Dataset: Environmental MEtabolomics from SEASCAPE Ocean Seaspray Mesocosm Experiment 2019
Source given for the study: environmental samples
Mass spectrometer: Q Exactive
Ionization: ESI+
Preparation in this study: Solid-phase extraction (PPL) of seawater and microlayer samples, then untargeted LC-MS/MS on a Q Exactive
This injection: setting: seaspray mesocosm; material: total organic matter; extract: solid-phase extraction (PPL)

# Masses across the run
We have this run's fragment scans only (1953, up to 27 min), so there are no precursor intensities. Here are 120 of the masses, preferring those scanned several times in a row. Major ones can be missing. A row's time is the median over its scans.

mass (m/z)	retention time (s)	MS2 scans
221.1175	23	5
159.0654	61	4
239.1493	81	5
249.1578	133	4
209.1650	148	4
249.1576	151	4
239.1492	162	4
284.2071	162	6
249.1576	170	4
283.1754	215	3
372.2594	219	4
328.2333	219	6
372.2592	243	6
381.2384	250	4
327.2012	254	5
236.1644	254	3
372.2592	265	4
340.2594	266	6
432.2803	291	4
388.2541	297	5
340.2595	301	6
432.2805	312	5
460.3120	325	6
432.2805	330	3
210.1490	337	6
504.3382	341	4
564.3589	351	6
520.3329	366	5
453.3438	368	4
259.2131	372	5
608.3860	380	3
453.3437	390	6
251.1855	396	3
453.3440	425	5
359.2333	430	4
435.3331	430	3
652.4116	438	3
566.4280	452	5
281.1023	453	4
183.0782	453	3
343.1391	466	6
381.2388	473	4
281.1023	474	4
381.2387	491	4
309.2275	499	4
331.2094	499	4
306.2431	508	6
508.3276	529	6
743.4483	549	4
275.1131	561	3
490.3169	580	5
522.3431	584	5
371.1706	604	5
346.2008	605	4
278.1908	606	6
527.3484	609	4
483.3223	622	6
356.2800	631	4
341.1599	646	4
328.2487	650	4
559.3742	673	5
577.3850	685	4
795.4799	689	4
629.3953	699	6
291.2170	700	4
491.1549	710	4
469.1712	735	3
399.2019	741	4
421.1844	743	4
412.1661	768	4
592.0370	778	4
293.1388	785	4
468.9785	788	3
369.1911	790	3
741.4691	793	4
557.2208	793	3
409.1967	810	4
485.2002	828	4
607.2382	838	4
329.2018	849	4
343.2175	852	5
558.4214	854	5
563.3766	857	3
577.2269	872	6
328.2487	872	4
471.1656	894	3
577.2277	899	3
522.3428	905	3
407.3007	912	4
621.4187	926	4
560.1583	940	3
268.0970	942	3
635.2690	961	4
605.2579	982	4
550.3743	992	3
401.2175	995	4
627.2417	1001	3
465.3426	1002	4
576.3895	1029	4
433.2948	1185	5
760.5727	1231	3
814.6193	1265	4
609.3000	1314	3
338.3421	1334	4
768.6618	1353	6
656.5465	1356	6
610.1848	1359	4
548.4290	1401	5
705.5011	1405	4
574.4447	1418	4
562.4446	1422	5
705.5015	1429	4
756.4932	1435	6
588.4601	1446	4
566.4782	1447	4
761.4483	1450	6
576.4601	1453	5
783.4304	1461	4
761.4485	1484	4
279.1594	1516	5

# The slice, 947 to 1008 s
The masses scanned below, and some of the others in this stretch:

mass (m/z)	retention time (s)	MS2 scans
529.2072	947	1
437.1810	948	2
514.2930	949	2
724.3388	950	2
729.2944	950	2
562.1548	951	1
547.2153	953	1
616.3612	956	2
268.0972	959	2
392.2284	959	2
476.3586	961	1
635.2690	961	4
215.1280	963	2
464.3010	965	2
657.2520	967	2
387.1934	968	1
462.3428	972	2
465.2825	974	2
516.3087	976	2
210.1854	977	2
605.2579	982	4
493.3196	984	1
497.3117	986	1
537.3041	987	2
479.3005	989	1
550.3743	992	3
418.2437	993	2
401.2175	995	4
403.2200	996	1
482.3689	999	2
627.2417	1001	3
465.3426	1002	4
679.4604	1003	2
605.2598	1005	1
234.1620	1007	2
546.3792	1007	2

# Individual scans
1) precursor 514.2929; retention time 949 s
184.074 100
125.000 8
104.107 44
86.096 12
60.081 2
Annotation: LPC 18:5, C26H44NO7P, [M+H]+; lysophosphatidylcholine by its class-specific fragments.
Peaks:
86.096 = C5H12N+
104.107 = C5H14NO+
125.000 = C2H6O4P+
184.074 = C5H15NO4P+

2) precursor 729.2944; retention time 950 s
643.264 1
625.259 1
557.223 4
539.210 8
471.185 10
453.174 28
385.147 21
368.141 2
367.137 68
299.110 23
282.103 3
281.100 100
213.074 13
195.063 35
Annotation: C32H50NaO17+; most likely C32H50O17 as [M+Na]+. No structure assigned. (p = 1.00). Class: Carboxylic acids and derivatives.
Candidates for C32H50O17 [M+Na]+, with the chance of each:
CC(O)CC(=O)OC(C)CC(=O)OC(C)CC(=O)OC(C)CC(=O)OC(C)CC(=O)OC(C)CC(=O)OC(C)CC(=O)OC(C)CC(=O)O (in silico) (0.23)
other (0.77)
Peaks:
195.063 = C8H12NaO4+
213.074 = C8H14NaO5+
281.100 = C12H18NaO6+
299.110 = C12H20NaO7+
367.137 = C16H24NaO8+
385.147 = C16H26NaO9+
453.174 = C20H30NaO10+

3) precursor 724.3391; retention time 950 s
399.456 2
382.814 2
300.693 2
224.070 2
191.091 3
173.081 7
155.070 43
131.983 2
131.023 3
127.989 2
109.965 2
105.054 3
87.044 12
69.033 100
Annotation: Comes out with scan 2, and together they fit one molecule, C32H50O17, as [M+Na]+ there and [M+NH4]+ here. That would make the ion C32H54NO17+.
Candidates for C32H50O17 [M+NH4]+, with the chance of each:
CC(O)CC(=O)OC(C)CC(=O)OC(C)CC(=O)OC(C)CC(=O)OC(C)CC(=O)OC(C)CC(=O)OC(C)CC(=O)OC(C)CC(=O)O (in silico) (0.23)
other (0.77)
Peaks:
69.033 = C4H5O+
87.044 = C4H7O2+
155.070 = C8H11O3+
173.081 = C8H13O4+

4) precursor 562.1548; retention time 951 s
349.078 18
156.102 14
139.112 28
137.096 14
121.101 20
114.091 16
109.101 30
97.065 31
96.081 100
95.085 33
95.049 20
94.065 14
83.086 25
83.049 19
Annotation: Small ions: 139.112 C9H15O+, 137.096 C9H13O+, 121.101 C9H13+, 114.091 C6H12NO+, 109.101 C8H13+, 97.065 C6H9O+, 96.081 C6H10N+, 95.085 C7H11+, 95.049 C6H7O+, 94.065 C6H8N+, 83.086 C6H11+, 83.049 C5H7O+. Candidate ion formulas, none certain: C26H28NO13+ 0.32.

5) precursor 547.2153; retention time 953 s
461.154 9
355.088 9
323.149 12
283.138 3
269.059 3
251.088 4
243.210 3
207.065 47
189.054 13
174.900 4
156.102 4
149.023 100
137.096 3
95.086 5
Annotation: Ion formula probably C28H35O11+. (p = 0.58).
Peaks:
95.086 = C7H11+
149.023 = C8H5O3+
189.054 = C11H9O3+
207.065 = C11H11O4+
323.149 = C17H23O6+

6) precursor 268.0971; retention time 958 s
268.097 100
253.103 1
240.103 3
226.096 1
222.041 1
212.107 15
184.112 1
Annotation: The ion is C16H14NO3+. (p = 0.94). Class: Coumarins and derivatives.
Peaks:
184.112 = C13H14N+ loss of C3O3
212.107 = C14H14NO+ loss of C2O2
268.097 = precursor

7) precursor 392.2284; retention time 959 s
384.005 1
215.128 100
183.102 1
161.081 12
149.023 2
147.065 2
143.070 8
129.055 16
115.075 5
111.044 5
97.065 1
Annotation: C18H34NO8+; most likely C18H30O8 as [M+NH4]+. No structure assigned. (p = 0.99).
Peaks:
111.044 = C6H7O2+
115.075 = C6H11O2+
129.055 = C6H9O3+
143.070 = C7H11O3+
161.081 = C7H13O4+
215.128 = C11H19O4+

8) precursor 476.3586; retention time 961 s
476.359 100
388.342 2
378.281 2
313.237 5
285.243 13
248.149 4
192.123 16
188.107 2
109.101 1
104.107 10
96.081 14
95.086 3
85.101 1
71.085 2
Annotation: Candidate ion formulas, none certain: C25H50NO7+ 0.82. Assuming C25H50NO7+: peaks explained: 388.342 C22H46NO4+, 313.237 C18H33O4+, 285.243 C17H33O3+, 248.149 C11H22NO5+, 192.123 C8H18NO4+, 188.107 C12H14NO+, 109.101 C8H13+, 95.086 C7H11+, 85.101 C6H13+, 71.085 C5H11+.

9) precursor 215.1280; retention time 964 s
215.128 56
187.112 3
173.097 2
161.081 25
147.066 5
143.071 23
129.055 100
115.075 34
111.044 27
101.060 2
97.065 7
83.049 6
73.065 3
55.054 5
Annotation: The ion is C11H19O4+. (p = 0.99).
Peaks:
55.054 = C4H7+
83.049 = C5H7O+
97.065 = C6H9O+
111.044 = C6H7O2+
115.075 = C6H11O2+
129.055 = C6H9O3+ loss of C5H10O
143.071 = C7H11O3+ loss of C4H8O
147.066 = C6H11O4+ loss of C5H8
161.081 = C7H13O4+ loss of C4H6
215.128 = precursor

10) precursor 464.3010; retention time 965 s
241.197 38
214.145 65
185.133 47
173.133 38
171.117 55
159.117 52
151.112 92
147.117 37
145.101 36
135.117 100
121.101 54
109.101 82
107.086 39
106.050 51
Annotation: C26H42NO6+; most likely C26H41NO6 as [M+H]+. No structure assigned. (p = 0.87).
Peaks:
106.050 = C3H8NO3+
107.086 = C8H11+
109.101 = C8H13+
121.101 = C9H13+
135.117 = C10H15+
145.101 = C11H13+
147.117 = C11H15+
151.112 = C10H15O+
159.117 = C12H15+
171.117 = C13H15+
173.133 = C13H17+
185.133 = C14H17+
214.145 = C11H20NO3+

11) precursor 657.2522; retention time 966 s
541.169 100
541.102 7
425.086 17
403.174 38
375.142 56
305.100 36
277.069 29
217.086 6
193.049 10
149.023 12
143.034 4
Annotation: C32H42NaO13+; most likely C32H42O13 as [M+Na]+. No structure assigned. (p = 0.95).
Peaks:
143.034 = C6H7O4+
149.023 = C8H5O3+
193.049 = C10H9O4+
217.086 = C13H13O3+
277.069 = C12H14NaO6+
305.100 = C14H18NaO6+
375.142 = C18H24NaO7+
541.169 = C26H30NaO11+

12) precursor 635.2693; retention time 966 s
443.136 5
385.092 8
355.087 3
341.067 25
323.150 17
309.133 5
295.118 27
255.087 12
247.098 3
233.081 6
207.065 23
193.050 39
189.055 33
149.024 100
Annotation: C32H43O13+; most likely C32H42O13 as [M+H]+. No structure assigned. Another ion of the same compound would help confirm this. (p = 0.89).
Peaks:
149.024 = C8H5O3+
189.055 = C11H9O3+
193.050 = C10H9O4+
207.065 = C11H11O4+
233.081 = C13H13O4+
255.087 = C12H15O6+
295.118 = C15H19O6+
309.133 = C16H21O6+
323.150 = C17H23O6+
341.067 = C18H13O7+
385.092 = C20H17O8+

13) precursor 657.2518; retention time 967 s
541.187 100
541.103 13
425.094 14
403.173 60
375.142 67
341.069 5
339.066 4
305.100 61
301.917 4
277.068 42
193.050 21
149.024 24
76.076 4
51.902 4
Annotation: C32H42NaO13+; most likely C32H42O13 as [M+Na]+. No structure assigned. (p = 0.81).
Peaks:
149.024 = C8H5O3+
193.050 = C10H9O4+
277.068 = C12H14NaO6+
305.100 = C14H18NaO6+
341.069 = C9H18NaO12+
375.142 = C18H24NaO7+
403.173 = C20H28NaO7+
541.187 = C23H34NaO13+

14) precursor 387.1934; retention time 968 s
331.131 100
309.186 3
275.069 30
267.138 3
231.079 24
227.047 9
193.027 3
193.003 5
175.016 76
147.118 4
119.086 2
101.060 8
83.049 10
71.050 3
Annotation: Losses from the precursor: C4H8 to 331.131. Small ions: 101.060 C5H9O2+, 83.049 C5H7O+. Candidate ion formulas, none certain: C24H28NaO3+ 0.10.

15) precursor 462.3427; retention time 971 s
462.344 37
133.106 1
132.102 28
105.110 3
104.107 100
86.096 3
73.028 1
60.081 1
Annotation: [M+H]+ of C24H47NO7; a weak lead is LDGCC 14:0, CCCCCCCCCCCCCC(=O)OCC(O)COC(OCC[N+](C)(C)C)C(=O)[O-] or something close to it. (p = 0.63).
Peaks:
104.107 = C5H14NO+
132.102 = C6H14NO2+
462.344 = precursor

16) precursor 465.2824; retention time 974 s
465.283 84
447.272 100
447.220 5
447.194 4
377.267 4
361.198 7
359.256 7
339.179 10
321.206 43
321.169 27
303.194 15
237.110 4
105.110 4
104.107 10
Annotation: C24H42NaO7+; most likely C24H42O7 as [M+Na]+. No structure assigned. (p = 0.97).
Peaks:
303.194 = C17H28NaO3+
321.206 = C19H29O4+
339.179 = C16H28NaO6+
359.256 = C21H36NaO3+
361.198 = C19H30NaO5+
447.272 = C24H40NaO6+ loss of H2O
465.283 = precursor

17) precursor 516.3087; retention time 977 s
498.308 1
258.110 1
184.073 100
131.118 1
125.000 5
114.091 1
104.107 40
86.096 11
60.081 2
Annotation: LPC 18:4, C26H46NO7P, [M+H]+; lysophosphatidylcholine by its class-specific fragments.
Peaks:
86.096 = C5H12N+
104.107 = C5H14NO+
125.000 = C2H6O4P+
184.073 = C5H15NO4P+

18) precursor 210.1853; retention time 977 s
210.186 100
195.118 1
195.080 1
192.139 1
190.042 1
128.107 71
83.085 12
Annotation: C13H24NO+; most likely C13H23NO as [M+H]+. No structure assigned. (p = 0.89).
Candidates for C13H23NO [M+H]+, with the chance of each:
N,N-dicyclohexylformamide, O=CN(C1CCCCC1)C1CCCCC1 (0.08)
N-cyclohexylcyclohexanecarboxamide, O=C(NC1CCCCC1)C1CCCCC1 (0.07)
other (0.85)
Peaks:
83.085 = C6H11+
128.107 = C7H14NO+ loss of C6H10
210.186 = precursor

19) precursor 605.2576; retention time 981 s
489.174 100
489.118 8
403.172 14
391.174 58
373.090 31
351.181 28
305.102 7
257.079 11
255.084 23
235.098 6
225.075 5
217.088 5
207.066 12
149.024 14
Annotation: C29H42NaO12+; most likely C29H42O12 as [M+Na]+. No structure assigned. (p = 0.92).
Peaks:
149.024 = C8H5O3+
207.066 = C11H11O4+
225.075 = C11H13O5+
255.084 = C10H16NaO6+
257.079 = C13H14NaO4+
305.102 = C16H17O6+
351.181 = C19H27O6+
373.090 = C17H18NaO8+
391.174 = C19H28NaO7+
403.172 = C20H28NaO7+
489.174 = C23H30NaO10+

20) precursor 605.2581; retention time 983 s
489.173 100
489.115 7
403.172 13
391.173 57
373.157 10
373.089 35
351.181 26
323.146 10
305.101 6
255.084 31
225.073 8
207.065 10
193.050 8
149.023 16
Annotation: C29H42NaO12+; most likely C29H42O12 as [M+Na]+. No structure assigned. (p = 0.94).
Peaks:
149.023 = C8H5O3+
193.050 = C10H9O4+
207.065 = C11H11O4+
225.073 = C9H14NaO5+
255.084 = C10H16NaO6+
305.101 = C16H17O6+
323.146 = C15H24NaO6+
351.181 = C19H27O6+
373.089 = C17H18NaO8+
391.173 = C19H28NaO7+
403.172 = C20H28NaO7+
489.173 = C23H30NaO10+

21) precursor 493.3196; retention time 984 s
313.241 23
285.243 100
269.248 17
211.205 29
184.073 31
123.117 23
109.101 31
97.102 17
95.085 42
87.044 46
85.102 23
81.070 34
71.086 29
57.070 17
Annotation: Small ions: 123.117 C9H15+, 109.101 C8H13+, 97.102 C7H13+, 95.085 C7H11+, 87.044 C4H7O2+, 85.102 C6H13+, 81.070 C6H9+, 71.086 C5H11+, 57.070 C4H9+.

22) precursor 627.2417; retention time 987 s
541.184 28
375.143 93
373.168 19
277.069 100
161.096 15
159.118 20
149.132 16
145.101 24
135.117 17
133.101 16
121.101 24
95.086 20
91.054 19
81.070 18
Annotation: C31H40NaO12+; most likely C31H40O12 as [M+Na]+. No structure assigned. This scan alone may not settle the call. (p = 0.91).
Peaks:
81.070 = C6H9+
91.054 = C7H7+
95.086 = C7H11+
121.101 = C9H13+
133.101 = C10H13+
135.117 = C10H15+
145.101 = C11H13+
149.132 = C11H17+
159.118 = C12H15+
161.096 = C11H13O+
277.069 = C12H14NaO6+

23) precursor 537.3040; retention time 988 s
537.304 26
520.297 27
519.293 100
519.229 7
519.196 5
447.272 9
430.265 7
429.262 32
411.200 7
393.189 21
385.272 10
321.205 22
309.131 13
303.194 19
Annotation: C27H46NaO9+; most likely C27H46O9 as [M+Na]+. No structure assigned. (p = 0.97).
Peaks:
303.194 = C17H28NaO3+
309.131 = C14H22NaO6+
321.205 = C17H30NaO4+
385.272 = C23H38NaO3+
393.189 = C19H30NaO7+
429.262 = C24H38NaO5+
447.272 = C24H40NaO6+ loss of C3H6O3
519.293 = C27H44NaO8+ loss of H2O
537.304 = precursor

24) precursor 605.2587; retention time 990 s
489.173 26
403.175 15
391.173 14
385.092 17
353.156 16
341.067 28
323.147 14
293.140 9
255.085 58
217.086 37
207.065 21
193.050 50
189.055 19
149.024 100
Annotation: C29H42NaO12+; most likely C29H42O12 as [M+Na]+. No structure assigned. This scan alone may not settle the call. (p = 0.73).
Peaks:
149.024 = C8H5O3+
189.055 = C11H9O3+
193.050 = C10H9O4+
207.065 = C11H11O4+
217.086 = C13H13O3+
255.085 = C10H16NaO6+
323.147 = C15H24NaO6+
391.173 = C19H28NaO7+
403.175 = C22H27O7+
489.173 = C23H30NaO10+

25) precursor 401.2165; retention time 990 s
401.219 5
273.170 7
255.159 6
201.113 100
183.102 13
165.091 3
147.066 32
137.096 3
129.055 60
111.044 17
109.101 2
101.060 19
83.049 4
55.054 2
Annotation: The ion is C20H33O8+. (p = 1.00). Class: Carboxylic acids and derivatives.
Peaks:
83.049 = C5H7O+
101.060 = C5H9O2+
111.044 = C6H7O2+
129.055 = C6H9O3+
147.066 = C6H11O4+
183.102 = C10H15O3+
201.113 = C10H17O4+
255.159 = C14H23O4+
273.170 = C14H25O5+
401.219 = precursor

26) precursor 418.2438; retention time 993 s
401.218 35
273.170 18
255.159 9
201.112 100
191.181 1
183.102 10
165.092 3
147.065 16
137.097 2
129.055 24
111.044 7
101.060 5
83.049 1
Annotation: The ion is C20H36NO8+. (p = 1.00).
Peaks:
101.060 = C5H9O2+
111.044 = C6H7O2+
129.055 = C6H9O3+
147.065 = C6H11O4+
183.102 = C10H15O3+
201.112 = C10H17O4+
255.159 = C14H23O4+
273.170 = C14H25O5+
401.218 = C20H33O8+ loss of NH3

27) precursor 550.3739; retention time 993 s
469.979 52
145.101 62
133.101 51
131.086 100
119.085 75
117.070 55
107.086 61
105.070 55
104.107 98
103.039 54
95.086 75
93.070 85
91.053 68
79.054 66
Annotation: Ion formula probably C31H52NO7+. This scan alone may not settle the call. (p = 0.74).
Peaks:
79.054 = C6H7+
91.053 = C7H7+
93.070 = C7H9+
95.086 = C7H11+
103.039 = C4H7O3+
104.107 = C5H14NO+
105.070 = C8H9+
107.086 = C8H11+
117.070 = C9H9+
119.085 = C9H11+
131.086 = C10H11+
133.101 = C10H13+
145.101 = C11H13+

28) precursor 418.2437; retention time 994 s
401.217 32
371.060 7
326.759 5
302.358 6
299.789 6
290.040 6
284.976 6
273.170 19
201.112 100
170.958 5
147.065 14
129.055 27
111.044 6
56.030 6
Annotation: The ion is C20H36NO8+. This scan alone may not settle the call. (p = 0.98).
Peaks:
111.044 = C6H7O2+
129.055 = C6H9O3+
147.065 = C6H11O4+
201.112 = C10H17O4+
273.170 = C14H25O5+
401.217 = C20H33O8+ loss of NH3

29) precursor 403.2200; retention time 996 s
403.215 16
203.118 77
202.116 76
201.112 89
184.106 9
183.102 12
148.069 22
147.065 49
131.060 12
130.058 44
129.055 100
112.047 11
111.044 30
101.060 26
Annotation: Likely magnesium adduct ion: MgC16H35N4O4S+. (p = 0.52)

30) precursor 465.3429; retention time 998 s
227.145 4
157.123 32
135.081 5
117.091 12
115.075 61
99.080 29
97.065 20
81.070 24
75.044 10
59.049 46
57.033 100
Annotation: The ion is C24H49O8+. (p = 0.99). Class: Organooxygen compounds.
Peaks:
57.033 = C3H5O+
59.049 = C3H7O+
75.044 = C3H7O2+
81.070 = C6H9+
97.065 = C6H9O+
99.080 = C6H11O+
115.075 = C6H11O2+
117.091 = C6H13O2+
157.123 = C9H17O2+

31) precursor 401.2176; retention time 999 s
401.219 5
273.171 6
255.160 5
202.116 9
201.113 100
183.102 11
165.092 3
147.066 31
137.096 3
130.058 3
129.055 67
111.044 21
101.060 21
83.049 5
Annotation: The ion is C20H33O8+. (p = 1.00). Class: Carboxylic acids and derivatives.
Peaks:
83.049 = C5H7O+
101.060 = C5H9O2+
111.044 = C6H7O2+
129.055 = C6H9O3+
147.066 = C6H11O4+
183.102 = C10H15O3+
201.113 = C10H17O4+
255.160 = C14H23O4+
273.171 = C14H25O5+
401.219 = precursor

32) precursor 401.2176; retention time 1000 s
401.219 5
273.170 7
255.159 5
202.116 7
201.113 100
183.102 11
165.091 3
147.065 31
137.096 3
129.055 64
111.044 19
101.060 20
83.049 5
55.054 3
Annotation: The ion is C20H33O8+. (p = 1.00). Class: Carboxylic acids and derivatives.
Peaks:
83.049 = C5H7O+
101.060 = C5H9O2+
111.044 = C6H7O2+
129.055 = C6H9O3+
147.065 = C6H11O4+
183.102 = C10H15O3+
201.113 = C10H17O4+
255.159 = C14H23O4+
273.170 = C14H25O5+
401.219 = precursor

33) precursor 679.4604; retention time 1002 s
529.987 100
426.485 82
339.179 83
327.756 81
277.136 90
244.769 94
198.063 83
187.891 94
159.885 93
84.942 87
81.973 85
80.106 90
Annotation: The ion is C33H68NaO12+. Another ion of the same compound would help confirm this.

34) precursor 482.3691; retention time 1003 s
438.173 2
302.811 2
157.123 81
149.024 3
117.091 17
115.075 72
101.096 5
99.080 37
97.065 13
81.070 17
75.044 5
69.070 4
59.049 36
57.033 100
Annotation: C24H52NO8+; most likely C24H48O8 as [M+NH4]+. No structure assigned. (p = 0.89). Class: Organooxygen compounds.
Candidates for C24H48O8 [M+NH4]+, with the chance of each:
C=CCOCC(C)OCC(C)OCC(C)OCC(C)OCC(C)OCC(C)OCC(C)O (in silico) (0.22)
other (0.78)
Peaks:
57.033 = C3H5O+
59.049 = C3H7O+
75.044 = C3H7O2+
81.070 = C6H9+
97.065 = C6H9O+
99.080 = C6H11O+
101.096 = C6H13O+
115.075 = C6H11O2+
117.091 = C6H13O2+
157.123 = C9H17O2+

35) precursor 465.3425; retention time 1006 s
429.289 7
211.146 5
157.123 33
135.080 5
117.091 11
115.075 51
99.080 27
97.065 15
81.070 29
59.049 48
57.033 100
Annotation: Elutes with scan 34, and the two masses fit one molecule, C24H48O8, as [M+NH4]+ there and [M+H]+ here. The ion is then C24H49O8+.
Candidates, with the chance of each:
C=CCOCC(C)OCC(C)OCC(C)OCC(C)OCC(C)OCC(C)OCC(C)O as [M+H]+ (in silico) (0.16)
PPG (8), CC(O)COC(C)COC(C)COC(C)COC(C)COC(C)COC(C)COC(C)CO as [M+H-H2O]+ (0.10)
other (0.74)
Peaks:
57.033 = C3H5O+
59.049 = C3H7O+
81.070 = C6H9+
97.065 = C6H9O+
99.080 = C6H11O+
115.075 = C6H11O2+
117.091 = C6H13O2+
135.080 = C9H11O+
157.123 = C9H17O2+

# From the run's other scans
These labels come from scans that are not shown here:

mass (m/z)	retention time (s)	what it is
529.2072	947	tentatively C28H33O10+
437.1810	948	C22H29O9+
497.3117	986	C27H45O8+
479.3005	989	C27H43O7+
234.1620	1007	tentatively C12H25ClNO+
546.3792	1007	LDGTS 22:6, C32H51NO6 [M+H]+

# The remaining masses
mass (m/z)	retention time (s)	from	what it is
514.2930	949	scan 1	LPC 18:5, C26H44NO7P [M+H]+
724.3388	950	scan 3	probably C32H50O17 [M+NH4]+
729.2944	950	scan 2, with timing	probably [M+Na]+ of the molecule that gives 724.3388 (C32H50O17)
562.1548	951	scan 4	unknown
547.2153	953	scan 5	tentatively C28H35O11+
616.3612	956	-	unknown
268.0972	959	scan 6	C16H14NO3+
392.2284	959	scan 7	probably C18H30O8 [M+NH4]+
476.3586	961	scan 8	unknown
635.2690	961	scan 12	probably C32H42O13 [M+H]+
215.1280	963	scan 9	C11H19O4+
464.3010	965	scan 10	probably C26H41NO6 [M+H]+
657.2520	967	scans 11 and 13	probably C32H42O13 [M+Na]+
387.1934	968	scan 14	unknown
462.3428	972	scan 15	tentatively LDGCC 14:0 or an isomer, C24H47NO7 [M+H]+
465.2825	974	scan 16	probably C24H42O7 [M+Na]+
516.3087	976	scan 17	LPC 18:4, C26H46NO7P [M+H]+
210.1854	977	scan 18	probably C13H23NO [M+H]+
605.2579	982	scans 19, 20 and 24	probably C29H42O12 [M+Na]+
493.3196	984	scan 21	unknown
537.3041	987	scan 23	probably C27H46O9 [M+Na]+
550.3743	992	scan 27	tentatively C31H52NO7+
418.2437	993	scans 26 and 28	C20H36NO8+
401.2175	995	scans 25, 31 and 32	C20H33O8+
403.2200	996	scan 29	probably a magnesium adduct ion
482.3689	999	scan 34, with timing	probably [M+NH4]+ of the molecule that gives 465.3426 (C24H48O8)
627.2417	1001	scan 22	probably C31H40O12 [M+Na]+
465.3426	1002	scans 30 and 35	probably C24H48O8 [M+H]+
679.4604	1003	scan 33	probably C33H68NaO12+
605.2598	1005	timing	probably [M+H]+ of the molecule that gives 627.2417 (C31H40O12)

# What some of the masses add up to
- At 950 s, 2 masses probably come from one molecule, C32H50O17: 724.3388 [M+NH4]+ and 729.2944 [M+Na]+.
- At 1001 s, 2 masses probably come from one molecule, C31H40O12: 627.2417 [M+Na]+ and 605.2598 [M+H]+.
- At 1002 s, 2 masses probably come from one molecule, C24H48O8: 465.3426 [M+H]+ and 482.3689 [M+NH4]+.